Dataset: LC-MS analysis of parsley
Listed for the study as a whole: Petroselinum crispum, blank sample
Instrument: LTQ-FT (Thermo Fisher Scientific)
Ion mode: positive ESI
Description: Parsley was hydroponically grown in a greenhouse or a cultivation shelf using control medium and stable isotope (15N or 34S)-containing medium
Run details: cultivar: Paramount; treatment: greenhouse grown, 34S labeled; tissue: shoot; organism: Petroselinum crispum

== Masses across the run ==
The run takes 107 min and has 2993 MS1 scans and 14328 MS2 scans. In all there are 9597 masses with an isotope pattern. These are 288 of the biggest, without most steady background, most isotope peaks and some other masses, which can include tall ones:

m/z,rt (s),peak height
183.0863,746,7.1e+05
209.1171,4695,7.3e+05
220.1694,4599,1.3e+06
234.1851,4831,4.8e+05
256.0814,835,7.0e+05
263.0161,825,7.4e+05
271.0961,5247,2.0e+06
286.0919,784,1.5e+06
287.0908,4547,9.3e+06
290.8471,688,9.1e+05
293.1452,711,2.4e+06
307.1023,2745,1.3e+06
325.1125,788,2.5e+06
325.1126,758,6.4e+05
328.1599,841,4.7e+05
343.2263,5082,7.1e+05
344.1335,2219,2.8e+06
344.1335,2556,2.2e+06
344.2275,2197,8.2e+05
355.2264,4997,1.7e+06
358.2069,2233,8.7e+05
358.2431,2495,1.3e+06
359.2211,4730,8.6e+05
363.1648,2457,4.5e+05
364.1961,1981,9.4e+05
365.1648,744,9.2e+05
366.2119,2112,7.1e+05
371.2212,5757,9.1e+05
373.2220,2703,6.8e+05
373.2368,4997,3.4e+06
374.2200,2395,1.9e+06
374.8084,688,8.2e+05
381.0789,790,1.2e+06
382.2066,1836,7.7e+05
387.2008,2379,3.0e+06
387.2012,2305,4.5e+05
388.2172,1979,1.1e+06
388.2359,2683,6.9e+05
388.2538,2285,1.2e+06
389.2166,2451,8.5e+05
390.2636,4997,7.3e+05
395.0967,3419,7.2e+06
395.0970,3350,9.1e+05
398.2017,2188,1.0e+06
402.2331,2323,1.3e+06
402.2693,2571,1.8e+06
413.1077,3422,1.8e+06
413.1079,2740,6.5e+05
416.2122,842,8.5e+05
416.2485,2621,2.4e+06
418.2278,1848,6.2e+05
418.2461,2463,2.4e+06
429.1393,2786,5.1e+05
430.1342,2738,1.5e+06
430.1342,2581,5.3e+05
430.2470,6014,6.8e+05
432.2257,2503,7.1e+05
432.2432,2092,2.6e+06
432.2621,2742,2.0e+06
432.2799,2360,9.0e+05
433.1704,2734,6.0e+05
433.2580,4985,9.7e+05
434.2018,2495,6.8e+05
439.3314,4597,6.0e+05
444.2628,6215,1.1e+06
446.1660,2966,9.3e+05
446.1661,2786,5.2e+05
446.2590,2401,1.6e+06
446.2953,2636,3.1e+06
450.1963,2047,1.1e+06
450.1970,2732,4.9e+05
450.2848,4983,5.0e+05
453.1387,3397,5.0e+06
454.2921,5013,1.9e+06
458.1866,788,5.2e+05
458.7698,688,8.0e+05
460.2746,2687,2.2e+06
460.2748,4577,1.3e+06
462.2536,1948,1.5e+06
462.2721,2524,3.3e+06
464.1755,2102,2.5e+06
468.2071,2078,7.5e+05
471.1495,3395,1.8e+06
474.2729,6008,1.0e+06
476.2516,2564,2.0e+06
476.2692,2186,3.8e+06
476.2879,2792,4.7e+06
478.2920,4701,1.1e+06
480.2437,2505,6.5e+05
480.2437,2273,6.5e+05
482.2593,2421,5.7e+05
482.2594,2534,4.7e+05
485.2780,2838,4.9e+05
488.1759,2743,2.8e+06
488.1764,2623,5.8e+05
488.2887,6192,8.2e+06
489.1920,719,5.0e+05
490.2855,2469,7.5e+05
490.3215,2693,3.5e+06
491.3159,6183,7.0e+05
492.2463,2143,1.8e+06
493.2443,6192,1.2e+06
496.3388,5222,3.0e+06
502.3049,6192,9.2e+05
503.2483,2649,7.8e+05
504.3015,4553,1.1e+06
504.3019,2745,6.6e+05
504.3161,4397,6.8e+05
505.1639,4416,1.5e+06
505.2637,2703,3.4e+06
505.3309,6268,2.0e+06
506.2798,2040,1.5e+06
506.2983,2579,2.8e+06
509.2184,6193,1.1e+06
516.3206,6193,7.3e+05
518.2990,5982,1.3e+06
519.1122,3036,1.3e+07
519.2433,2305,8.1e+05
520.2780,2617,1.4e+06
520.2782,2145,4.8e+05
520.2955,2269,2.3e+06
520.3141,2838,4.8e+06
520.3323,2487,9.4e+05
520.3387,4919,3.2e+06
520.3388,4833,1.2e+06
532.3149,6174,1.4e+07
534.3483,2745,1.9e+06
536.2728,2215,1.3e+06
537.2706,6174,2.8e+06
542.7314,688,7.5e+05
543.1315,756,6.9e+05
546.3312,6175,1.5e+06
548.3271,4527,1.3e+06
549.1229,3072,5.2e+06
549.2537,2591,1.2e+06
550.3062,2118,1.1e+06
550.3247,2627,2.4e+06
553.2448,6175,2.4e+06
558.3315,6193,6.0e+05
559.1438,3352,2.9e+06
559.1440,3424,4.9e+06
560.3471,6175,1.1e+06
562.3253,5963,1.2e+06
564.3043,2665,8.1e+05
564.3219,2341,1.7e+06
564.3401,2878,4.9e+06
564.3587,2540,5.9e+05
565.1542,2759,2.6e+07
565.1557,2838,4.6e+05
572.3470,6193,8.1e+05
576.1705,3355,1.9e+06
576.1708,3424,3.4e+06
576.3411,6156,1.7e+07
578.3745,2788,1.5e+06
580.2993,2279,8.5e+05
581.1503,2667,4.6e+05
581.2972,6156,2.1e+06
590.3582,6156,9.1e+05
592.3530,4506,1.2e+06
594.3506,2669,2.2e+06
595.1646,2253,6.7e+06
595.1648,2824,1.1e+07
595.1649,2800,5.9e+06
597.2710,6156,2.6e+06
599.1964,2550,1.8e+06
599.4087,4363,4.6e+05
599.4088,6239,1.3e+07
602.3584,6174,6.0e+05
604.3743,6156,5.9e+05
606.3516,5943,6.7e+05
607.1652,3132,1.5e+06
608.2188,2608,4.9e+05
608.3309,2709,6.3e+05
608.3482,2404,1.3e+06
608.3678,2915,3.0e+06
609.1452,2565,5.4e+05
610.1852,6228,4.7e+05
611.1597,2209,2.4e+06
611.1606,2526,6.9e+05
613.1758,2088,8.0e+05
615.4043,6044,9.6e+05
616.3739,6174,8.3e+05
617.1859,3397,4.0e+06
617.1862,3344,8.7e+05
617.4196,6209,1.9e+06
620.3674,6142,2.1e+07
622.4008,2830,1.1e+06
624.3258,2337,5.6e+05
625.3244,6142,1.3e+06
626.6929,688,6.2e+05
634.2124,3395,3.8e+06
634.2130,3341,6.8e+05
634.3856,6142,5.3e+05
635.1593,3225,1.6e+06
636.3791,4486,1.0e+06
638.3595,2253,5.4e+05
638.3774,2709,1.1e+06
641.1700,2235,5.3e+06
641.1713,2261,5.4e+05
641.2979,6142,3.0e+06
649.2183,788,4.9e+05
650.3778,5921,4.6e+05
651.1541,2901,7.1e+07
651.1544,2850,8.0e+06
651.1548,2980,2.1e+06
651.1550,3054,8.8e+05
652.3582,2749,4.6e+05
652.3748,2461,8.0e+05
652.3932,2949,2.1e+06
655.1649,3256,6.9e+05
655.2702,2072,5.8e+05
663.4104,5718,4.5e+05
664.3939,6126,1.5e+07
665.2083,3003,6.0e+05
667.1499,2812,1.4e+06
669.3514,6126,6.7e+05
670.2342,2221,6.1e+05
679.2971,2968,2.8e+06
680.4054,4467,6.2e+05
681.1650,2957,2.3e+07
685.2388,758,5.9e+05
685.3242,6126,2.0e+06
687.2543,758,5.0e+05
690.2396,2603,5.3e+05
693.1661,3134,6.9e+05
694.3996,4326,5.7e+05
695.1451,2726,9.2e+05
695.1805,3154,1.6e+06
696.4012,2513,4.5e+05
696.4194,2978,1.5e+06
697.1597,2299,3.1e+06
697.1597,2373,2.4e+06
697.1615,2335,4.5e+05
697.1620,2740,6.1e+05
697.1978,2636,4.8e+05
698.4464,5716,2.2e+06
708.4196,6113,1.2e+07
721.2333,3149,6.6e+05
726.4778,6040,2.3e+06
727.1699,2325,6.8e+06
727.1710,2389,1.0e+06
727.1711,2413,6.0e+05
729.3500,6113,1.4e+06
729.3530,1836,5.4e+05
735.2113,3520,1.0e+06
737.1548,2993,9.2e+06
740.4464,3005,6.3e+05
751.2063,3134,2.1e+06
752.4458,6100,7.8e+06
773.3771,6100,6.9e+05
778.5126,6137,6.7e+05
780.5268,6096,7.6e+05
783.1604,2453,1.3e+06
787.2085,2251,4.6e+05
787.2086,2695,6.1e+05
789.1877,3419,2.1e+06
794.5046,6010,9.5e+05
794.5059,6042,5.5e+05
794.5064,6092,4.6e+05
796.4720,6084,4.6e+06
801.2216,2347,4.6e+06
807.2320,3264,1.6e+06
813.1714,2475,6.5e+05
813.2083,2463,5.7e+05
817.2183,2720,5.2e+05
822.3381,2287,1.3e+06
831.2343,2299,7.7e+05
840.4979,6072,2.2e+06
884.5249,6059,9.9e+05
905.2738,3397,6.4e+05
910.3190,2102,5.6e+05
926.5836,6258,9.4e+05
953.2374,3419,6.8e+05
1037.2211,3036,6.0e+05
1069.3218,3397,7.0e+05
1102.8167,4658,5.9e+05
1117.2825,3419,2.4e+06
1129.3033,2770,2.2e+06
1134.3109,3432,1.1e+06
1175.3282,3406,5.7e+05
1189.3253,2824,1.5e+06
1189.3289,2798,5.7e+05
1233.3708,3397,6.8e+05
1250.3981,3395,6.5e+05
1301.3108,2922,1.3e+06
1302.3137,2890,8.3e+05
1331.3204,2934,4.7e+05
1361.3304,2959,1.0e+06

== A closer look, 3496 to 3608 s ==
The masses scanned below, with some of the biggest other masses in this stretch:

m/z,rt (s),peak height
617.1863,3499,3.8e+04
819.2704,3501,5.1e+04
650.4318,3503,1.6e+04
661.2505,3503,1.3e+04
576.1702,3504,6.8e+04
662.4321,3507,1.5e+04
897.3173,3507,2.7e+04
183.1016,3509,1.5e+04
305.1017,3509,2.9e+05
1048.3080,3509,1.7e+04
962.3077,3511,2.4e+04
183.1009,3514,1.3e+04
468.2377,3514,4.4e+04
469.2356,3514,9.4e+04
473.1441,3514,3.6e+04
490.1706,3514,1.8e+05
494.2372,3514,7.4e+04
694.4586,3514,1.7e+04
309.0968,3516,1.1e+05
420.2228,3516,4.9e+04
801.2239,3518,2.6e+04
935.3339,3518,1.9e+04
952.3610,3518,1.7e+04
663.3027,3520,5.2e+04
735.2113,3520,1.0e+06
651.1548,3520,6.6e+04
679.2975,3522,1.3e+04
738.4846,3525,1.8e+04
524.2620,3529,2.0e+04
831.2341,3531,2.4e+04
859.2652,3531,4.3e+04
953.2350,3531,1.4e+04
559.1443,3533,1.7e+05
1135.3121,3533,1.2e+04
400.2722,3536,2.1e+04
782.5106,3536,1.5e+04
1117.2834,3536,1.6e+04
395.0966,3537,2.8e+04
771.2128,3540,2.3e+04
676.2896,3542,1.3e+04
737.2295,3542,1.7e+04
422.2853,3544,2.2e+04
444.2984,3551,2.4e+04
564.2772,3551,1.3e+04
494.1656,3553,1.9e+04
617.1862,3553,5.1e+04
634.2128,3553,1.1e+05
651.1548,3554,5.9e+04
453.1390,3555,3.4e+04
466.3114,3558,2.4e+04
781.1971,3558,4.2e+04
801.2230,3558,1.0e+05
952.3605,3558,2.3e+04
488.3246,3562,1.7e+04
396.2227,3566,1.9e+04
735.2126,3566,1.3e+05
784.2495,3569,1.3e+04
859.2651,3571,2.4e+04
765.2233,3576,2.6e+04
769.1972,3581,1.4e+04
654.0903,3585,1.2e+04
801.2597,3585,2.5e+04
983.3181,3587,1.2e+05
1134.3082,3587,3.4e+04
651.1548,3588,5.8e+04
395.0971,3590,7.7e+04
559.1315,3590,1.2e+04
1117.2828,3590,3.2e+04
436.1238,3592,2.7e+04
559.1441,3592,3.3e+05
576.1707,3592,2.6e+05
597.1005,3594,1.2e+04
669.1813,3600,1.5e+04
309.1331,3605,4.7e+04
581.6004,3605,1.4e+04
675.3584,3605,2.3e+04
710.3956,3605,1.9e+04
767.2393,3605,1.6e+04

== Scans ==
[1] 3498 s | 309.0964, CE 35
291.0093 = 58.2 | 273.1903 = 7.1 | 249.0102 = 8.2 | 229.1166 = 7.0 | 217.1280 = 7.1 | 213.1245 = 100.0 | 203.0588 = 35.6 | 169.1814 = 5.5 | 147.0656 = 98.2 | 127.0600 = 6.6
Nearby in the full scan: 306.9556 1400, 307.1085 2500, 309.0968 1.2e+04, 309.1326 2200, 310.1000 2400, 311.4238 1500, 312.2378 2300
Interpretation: Best ion formula, uncertain: C15H17O7+. A better scan would help confirm this. Some main peaks are unassigned, so the spectrum may be mixed.

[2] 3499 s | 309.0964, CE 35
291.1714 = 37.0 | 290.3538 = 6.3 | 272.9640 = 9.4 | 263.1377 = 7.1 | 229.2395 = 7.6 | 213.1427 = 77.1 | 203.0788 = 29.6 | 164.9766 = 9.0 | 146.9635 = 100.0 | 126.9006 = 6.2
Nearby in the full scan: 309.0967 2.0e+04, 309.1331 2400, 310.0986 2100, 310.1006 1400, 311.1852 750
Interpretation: Best ion formula, uncertain: C15H17O7+. A better scan would help confirm this. Some main peaks are unassigned, so the spectrum may be mixed.

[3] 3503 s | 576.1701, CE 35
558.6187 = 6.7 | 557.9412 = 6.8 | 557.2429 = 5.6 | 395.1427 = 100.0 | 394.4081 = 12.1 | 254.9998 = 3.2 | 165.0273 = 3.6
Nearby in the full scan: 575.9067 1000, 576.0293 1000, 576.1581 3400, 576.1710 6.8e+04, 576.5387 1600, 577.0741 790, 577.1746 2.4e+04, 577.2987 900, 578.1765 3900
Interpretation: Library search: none. Ranked ion formulas (unconfirmed): C27H30NO13+ 0.16.

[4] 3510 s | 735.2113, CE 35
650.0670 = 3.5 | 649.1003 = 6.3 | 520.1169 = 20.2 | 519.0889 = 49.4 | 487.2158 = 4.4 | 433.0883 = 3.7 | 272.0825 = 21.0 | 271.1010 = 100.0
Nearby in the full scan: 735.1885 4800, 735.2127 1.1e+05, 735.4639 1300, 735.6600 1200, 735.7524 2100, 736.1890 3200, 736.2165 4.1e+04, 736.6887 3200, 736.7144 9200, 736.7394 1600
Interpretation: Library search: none. Ranked ion formulas (unconfirmed): C28H40N4O17P+ 0.09.

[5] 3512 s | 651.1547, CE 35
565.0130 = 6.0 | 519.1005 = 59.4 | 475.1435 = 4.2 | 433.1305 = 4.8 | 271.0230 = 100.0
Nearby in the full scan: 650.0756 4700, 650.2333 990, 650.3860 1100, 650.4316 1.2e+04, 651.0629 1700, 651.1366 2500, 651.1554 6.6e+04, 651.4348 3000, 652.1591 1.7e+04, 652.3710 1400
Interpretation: The ion is C29H31O17+. A better scan would help confirm this.
Peaks:
519.1005: C20H23O16+

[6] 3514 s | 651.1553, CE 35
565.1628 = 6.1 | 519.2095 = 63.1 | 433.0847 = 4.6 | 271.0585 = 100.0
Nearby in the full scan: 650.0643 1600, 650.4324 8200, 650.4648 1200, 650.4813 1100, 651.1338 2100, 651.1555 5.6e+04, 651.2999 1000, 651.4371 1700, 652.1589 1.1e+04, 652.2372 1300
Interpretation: The ion is C29H31O17+. A better scan would help confirm this.

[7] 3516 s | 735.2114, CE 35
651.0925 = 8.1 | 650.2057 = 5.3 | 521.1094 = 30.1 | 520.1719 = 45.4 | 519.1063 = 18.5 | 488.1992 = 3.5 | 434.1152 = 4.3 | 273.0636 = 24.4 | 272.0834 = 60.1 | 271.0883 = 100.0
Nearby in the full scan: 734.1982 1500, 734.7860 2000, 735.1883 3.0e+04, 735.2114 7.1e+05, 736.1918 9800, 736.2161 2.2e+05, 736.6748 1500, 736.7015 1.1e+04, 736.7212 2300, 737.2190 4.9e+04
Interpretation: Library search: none. Ranked ion formulas (unconfirmed): C28H40N4O17P+ 0.10.

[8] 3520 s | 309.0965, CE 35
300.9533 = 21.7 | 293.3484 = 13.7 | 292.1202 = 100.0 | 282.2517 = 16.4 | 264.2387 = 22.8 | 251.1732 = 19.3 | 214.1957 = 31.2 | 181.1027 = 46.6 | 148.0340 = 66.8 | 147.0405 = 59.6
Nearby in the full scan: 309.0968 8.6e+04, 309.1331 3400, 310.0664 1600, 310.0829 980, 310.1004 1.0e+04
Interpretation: Best ion formula, uncertain: C15H17O7+. A better scan would help confirm this. Some main peaks are unassigned, so the spectrum may be mixed.

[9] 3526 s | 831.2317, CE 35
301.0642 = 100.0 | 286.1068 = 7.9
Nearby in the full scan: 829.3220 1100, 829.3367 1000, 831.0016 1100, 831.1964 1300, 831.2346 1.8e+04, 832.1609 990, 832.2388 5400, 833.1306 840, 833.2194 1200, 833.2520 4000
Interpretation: Best ion formula, uncertain: C39H43O20+.
Structure candidates for C39H43O20 [M]+, most likely first:
Alatanin 2, COc1cc(-c2[o+]c3cc(O)cc(O)c3cc2OC2OC(COC3OC(CO)C(O)C(O)C3O)C(OC(=O)C=Cc3cc(OC)c(O)c(OC)c3)C(O)C2O)ccc1O: 16%
other: 84%

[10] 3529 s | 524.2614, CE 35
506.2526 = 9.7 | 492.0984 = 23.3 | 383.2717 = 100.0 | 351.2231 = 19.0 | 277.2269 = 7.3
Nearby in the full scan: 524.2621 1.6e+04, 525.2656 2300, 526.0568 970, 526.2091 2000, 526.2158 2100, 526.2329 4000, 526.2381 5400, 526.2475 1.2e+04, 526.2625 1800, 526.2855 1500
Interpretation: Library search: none. Ranked ion formulas (unconfirmed): C26H42N3O4S2+ 0.44.

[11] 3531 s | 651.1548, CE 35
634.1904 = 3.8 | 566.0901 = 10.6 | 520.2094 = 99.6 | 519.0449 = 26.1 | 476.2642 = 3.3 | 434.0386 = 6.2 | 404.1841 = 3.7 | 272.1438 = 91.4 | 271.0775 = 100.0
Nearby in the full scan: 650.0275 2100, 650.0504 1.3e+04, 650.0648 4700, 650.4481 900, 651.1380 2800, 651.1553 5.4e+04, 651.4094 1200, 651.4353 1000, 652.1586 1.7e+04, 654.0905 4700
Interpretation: The ion is C29H31O17+. A better scan would help confirm this. Some main peaks are unassigned, so the spectrum may be mixed.

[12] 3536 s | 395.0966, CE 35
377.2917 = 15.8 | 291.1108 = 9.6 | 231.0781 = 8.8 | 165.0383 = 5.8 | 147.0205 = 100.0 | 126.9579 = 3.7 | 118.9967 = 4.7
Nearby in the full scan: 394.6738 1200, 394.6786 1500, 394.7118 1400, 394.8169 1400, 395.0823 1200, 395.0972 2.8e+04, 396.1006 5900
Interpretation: The ion is C18H19O10+. A better scan would help confirm this. Some main peaks are unassigned, so the spectrum may be mixed.

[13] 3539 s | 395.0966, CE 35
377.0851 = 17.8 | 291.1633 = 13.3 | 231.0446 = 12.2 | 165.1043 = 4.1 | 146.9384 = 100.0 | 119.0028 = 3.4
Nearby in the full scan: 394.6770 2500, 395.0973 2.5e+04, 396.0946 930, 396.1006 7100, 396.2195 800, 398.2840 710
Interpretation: The ion is C18H19O10+. A better scan would help confirm this. Some main peaks are unassigned, so the spectrum may be mixed.

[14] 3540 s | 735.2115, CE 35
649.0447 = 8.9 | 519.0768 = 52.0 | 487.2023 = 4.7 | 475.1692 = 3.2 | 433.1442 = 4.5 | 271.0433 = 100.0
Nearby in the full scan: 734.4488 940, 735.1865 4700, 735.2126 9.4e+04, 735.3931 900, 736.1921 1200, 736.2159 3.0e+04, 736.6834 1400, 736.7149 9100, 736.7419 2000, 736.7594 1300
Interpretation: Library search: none. Ranked ion formulas (unconfirmed): C28H40N4O17P+ 0.18.

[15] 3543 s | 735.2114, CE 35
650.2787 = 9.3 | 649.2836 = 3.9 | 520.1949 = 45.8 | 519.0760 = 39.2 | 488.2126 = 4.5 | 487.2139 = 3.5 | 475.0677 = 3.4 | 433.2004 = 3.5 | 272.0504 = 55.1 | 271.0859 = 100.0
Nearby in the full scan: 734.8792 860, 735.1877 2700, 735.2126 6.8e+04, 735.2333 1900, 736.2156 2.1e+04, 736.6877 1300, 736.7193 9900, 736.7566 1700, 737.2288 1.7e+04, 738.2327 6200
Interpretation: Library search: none. Ranked ion formulas (unconfirmed): C28H40N4O17P+ 0.09.

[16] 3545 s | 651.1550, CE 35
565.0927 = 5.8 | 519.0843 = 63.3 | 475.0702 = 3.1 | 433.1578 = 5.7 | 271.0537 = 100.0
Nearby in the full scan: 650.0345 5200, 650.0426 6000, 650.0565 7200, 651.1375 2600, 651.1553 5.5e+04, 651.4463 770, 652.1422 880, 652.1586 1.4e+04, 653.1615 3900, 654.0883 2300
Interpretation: The ion is C29H31O17+. A better scan would help confirm this.

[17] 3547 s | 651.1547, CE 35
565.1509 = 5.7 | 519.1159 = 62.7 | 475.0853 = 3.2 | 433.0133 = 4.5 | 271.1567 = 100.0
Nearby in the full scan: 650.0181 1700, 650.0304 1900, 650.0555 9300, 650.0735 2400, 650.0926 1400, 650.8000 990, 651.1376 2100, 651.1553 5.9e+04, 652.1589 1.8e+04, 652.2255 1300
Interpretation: The ion is C29H31O17+. A better scan would help confirm this.

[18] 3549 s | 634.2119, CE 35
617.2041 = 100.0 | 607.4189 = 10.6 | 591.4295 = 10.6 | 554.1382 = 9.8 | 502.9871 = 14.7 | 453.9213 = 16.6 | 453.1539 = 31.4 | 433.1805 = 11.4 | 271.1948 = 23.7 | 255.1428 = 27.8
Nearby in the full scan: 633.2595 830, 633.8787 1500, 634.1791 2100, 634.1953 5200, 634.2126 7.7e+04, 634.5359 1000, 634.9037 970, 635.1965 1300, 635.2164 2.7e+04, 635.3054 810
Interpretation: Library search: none. Formula: undetermined.

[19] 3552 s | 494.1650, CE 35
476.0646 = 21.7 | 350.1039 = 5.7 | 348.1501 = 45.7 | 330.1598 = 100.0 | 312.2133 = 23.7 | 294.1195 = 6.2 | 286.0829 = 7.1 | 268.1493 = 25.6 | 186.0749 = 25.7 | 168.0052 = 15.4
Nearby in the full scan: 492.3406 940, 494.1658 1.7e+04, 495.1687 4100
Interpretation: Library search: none. Ranked ion formulas (unconfirmed): C19H34N3O6P2S+ 0.23.

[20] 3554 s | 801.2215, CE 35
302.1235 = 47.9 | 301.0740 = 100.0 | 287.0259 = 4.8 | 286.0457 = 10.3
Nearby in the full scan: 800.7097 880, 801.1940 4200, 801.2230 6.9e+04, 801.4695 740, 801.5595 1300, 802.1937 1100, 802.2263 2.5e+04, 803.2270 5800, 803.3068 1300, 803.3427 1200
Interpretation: The ion is C38H41O19+. A better scan would help confirm this.

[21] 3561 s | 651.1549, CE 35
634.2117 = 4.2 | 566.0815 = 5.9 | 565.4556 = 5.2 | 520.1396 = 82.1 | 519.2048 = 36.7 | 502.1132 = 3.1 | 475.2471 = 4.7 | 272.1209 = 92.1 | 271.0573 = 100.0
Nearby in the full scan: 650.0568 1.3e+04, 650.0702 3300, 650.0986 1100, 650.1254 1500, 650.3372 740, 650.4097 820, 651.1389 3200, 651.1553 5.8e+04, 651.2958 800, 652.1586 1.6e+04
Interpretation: The ion is C29H31O17+. A better scan would help confirm this.

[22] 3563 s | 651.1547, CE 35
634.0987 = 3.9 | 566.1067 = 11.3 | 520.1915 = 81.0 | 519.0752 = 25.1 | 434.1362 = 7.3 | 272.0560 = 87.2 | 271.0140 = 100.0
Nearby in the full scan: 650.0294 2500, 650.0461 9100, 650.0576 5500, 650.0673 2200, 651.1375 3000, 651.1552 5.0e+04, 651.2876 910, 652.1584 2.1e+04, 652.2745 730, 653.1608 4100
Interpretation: The ion is C29H31O17+. A better scan would help confirm this. Some main peaks are unassigned, so the spectrum may be mixed.

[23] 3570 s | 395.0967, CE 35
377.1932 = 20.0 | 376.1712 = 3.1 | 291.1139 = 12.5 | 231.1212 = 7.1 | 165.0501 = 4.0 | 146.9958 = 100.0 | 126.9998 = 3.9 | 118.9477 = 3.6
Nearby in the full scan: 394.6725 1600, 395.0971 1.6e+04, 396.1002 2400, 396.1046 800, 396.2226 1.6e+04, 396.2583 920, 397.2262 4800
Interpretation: The ion is C18H19O10+. A better scan would help confirm this. Some main peaks are unassigned, so the spectrum may be mixed.

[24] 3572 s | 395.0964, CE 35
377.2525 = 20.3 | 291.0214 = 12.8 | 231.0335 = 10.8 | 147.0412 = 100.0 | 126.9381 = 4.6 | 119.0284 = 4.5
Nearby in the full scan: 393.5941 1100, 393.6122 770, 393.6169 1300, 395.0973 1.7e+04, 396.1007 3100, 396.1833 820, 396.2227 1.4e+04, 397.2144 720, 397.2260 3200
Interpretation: The ion is C18H19O10+. A better scan would help confirm this. Some main peaks are unassigned, so the spectrum may be mixed.

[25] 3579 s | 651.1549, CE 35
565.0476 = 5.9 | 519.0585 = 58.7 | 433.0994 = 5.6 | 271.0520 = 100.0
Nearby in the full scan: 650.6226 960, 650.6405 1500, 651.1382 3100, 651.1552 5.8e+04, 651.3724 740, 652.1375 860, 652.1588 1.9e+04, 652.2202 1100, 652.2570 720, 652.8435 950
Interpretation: The ion is C29H31O17+. A better scan would help confirm this.

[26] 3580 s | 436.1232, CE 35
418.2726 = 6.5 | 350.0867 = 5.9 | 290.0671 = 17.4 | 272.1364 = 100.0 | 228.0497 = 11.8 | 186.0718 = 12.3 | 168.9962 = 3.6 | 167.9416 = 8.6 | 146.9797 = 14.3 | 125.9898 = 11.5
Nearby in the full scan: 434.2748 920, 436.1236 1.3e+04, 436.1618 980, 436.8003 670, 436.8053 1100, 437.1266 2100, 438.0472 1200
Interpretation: Best ion formula, uncertain: C20H22NO10+. This ion alone may not settle the call. Some main peaks are unassigned, so the spectrum may be mixed.

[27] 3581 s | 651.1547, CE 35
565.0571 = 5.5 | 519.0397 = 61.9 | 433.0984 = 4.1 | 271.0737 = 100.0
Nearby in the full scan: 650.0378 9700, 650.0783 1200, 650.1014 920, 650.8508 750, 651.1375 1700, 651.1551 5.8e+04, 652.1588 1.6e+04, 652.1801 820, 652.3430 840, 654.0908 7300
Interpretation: The ion is C29H31O17+. A better scan would help confirm this.

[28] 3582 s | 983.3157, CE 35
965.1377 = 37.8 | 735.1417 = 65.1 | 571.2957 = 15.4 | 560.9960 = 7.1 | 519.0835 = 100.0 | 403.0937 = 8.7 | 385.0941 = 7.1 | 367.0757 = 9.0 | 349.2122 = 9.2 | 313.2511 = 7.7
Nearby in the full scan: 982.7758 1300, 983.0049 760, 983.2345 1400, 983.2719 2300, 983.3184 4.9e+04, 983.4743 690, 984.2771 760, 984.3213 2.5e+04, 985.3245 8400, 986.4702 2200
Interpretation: Best ion formula, uncertain: C46H56NaO22+.
Peaks:
313.2511: C20H34NaO+
385.0941: C11H22NaO13+
403.0937: C25H16NaO4+
560.9960: C17H14NaO20+
735.1417: C32H31O20+

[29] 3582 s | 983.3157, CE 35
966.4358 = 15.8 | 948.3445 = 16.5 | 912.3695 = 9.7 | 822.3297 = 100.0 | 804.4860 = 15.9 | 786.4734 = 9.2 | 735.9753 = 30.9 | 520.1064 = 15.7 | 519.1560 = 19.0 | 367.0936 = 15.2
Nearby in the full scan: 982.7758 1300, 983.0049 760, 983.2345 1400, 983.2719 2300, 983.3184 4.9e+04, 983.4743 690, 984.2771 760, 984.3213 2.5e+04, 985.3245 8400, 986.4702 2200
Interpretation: Best ion formula, uncertain: C46H56NaO22+.
Peaks:
367.0936: C22H16NaO4+
822.3297: C40H54O18+•

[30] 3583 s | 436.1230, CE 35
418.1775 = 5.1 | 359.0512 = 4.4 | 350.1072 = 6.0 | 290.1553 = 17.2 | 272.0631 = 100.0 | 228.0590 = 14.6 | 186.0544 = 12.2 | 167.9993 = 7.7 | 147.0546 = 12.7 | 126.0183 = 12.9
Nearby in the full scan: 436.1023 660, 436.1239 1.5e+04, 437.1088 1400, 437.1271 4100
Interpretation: Best ion formula, uncertain: C20H22NO10+. This ion alone may not settle the call.

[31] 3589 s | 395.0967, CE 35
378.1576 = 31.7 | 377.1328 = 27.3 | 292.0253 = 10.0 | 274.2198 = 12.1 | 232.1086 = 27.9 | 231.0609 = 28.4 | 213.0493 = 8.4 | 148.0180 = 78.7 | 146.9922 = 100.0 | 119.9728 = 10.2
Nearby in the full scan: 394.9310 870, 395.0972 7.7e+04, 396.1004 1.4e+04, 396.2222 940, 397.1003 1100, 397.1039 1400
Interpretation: The ion is C18H19O10+. A better scan would help confirm this. Some main peaks are unassigned, so the spectrum may be mixed.

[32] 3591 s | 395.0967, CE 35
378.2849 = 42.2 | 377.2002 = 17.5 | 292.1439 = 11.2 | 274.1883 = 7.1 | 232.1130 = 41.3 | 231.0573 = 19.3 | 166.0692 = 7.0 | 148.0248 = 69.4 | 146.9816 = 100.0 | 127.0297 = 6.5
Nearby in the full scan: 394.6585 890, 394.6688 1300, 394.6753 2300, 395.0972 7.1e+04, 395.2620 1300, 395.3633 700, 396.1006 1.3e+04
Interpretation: The ion is C18H19O10+. A better scan would help confirm this. Some main peaks are unassigned, so the spectrum may be mixed.

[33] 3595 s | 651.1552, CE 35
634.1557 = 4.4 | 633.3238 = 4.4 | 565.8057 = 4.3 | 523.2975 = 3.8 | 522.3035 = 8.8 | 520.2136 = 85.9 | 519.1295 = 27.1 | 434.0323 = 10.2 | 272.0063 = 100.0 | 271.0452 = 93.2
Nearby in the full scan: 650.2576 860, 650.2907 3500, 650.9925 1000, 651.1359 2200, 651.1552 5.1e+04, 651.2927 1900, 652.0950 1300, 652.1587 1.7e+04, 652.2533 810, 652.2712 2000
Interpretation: The ion is C29H31O17+. A better scan would help confirm this. Some main peaks are unassigned, so the spectrum may be mixed.

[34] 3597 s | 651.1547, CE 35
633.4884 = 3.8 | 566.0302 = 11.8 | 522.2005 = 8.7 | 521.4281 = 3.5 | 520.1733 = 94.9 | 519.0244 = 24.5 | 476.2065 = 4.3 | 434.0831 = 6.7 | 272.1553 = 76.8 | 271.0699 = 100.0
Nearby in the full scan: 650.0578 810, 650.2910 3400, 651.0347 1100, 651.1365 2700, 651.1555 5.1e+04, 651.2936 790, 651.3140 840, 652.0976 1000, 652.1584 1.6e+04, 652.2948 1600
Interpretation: The ion is C29H31O17+. A better scan would help confirm this. Some main peaks are unassigned, so the spectrum may be mixed.

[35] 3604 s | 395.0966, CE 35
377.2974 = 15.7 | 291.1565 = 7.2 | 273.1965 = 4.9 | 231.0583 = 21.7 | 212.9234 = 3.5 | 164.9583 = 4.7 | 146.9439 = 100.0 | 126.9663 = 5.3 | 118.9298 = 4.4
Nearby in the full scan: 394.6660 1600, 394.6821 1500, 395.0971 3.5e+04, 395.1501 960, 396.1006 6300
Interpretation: The ion is C18H19O10+. A better scan would help confirm this. Some main peaks are unassigned, so the spectrum may be mixed.

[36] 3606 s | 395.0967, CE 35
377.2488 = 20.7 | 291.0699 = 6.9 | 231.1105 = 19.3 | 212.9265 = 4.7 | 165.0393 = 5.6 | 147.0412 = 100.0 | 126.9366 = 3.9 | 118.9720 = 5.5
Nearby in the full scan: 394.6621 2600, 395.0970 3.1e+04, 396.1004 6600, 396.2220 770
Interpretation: The ion is C18H19O10+. A better scan would help confirm this. Some main peaks are unassigned, so the spectrum may be mixed.

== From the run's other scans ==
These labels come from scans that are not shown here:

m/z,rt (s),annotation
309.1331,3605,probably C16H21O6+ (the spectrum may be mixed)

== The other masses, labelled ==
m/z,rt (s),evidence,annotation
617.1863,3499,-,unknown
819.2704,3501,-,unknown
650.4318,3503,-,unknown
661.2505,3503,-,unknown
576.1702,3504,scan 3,unknown
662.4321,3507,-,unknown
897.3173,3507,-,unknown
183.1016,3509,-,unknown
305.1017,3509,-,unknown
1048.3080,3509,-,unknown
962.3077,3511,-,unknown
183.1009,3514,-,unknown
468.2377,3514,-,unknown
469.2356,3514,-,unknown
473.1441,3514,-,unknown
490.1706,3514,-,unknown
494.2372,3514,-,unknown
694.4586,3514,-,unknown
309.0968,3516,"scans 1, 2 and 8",tentatively C15H17O7+ (the spectrum may be mixed)
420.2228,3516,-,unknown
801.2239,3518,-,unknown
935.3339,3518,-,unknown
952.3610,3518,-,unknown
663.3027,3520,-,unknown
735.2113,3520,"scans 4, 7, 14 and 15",unknown
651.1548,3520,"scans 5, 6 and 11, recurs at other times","probably C29H31O17+ (perhaps background, or a peak's tail)"
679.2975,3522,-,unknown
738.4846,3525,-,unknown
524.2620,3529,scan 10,unknown
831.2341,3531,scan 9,tentatively C39H43O20+
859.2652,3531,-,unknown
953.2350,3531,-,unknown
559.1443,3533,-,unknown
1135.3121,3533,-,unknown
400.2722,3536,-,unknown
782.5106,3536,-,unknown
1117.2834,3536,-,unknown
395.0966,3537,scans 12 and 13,probably C18H19O10+ (the spectrum may be mixed)
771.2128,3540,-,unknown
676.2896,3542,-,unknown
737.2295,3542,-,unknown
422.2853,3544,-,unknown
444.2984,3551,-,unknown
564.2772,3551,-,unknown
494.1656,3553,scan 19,unknown
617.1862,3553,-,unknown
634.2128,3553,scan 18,unknown
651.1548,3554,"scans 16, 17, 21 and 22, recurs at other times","probably C29H31O17+ (perhaps background, or a peak's tail)"
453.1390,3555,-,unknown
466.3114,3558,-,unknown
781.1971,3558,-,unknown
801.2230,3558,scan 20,probably C38H41O19+
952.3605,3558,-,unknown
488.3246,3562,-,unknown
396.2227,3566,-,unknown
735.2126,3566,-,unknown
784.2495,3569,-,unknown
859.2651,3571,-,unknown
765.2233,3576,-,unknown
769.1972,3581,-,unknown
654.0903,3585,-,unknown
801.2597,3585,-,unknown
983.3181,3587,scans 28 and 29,tentatively C46H56NaO22+
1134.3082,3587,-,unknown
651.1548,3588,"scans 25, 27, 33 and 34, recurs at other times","probably C29H31O17+ (perhaps background, or a peak's tail)"
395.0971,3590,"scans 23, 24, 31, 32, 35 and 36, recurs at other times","probably C18H19O10+ (the spectrum may be mixed) (perhaps background, or a peak's tail)"
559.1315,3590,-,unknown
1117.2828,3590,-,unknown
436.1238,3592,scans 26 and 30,tentatively C20H22NO10+ (the spectrum may be mixed)
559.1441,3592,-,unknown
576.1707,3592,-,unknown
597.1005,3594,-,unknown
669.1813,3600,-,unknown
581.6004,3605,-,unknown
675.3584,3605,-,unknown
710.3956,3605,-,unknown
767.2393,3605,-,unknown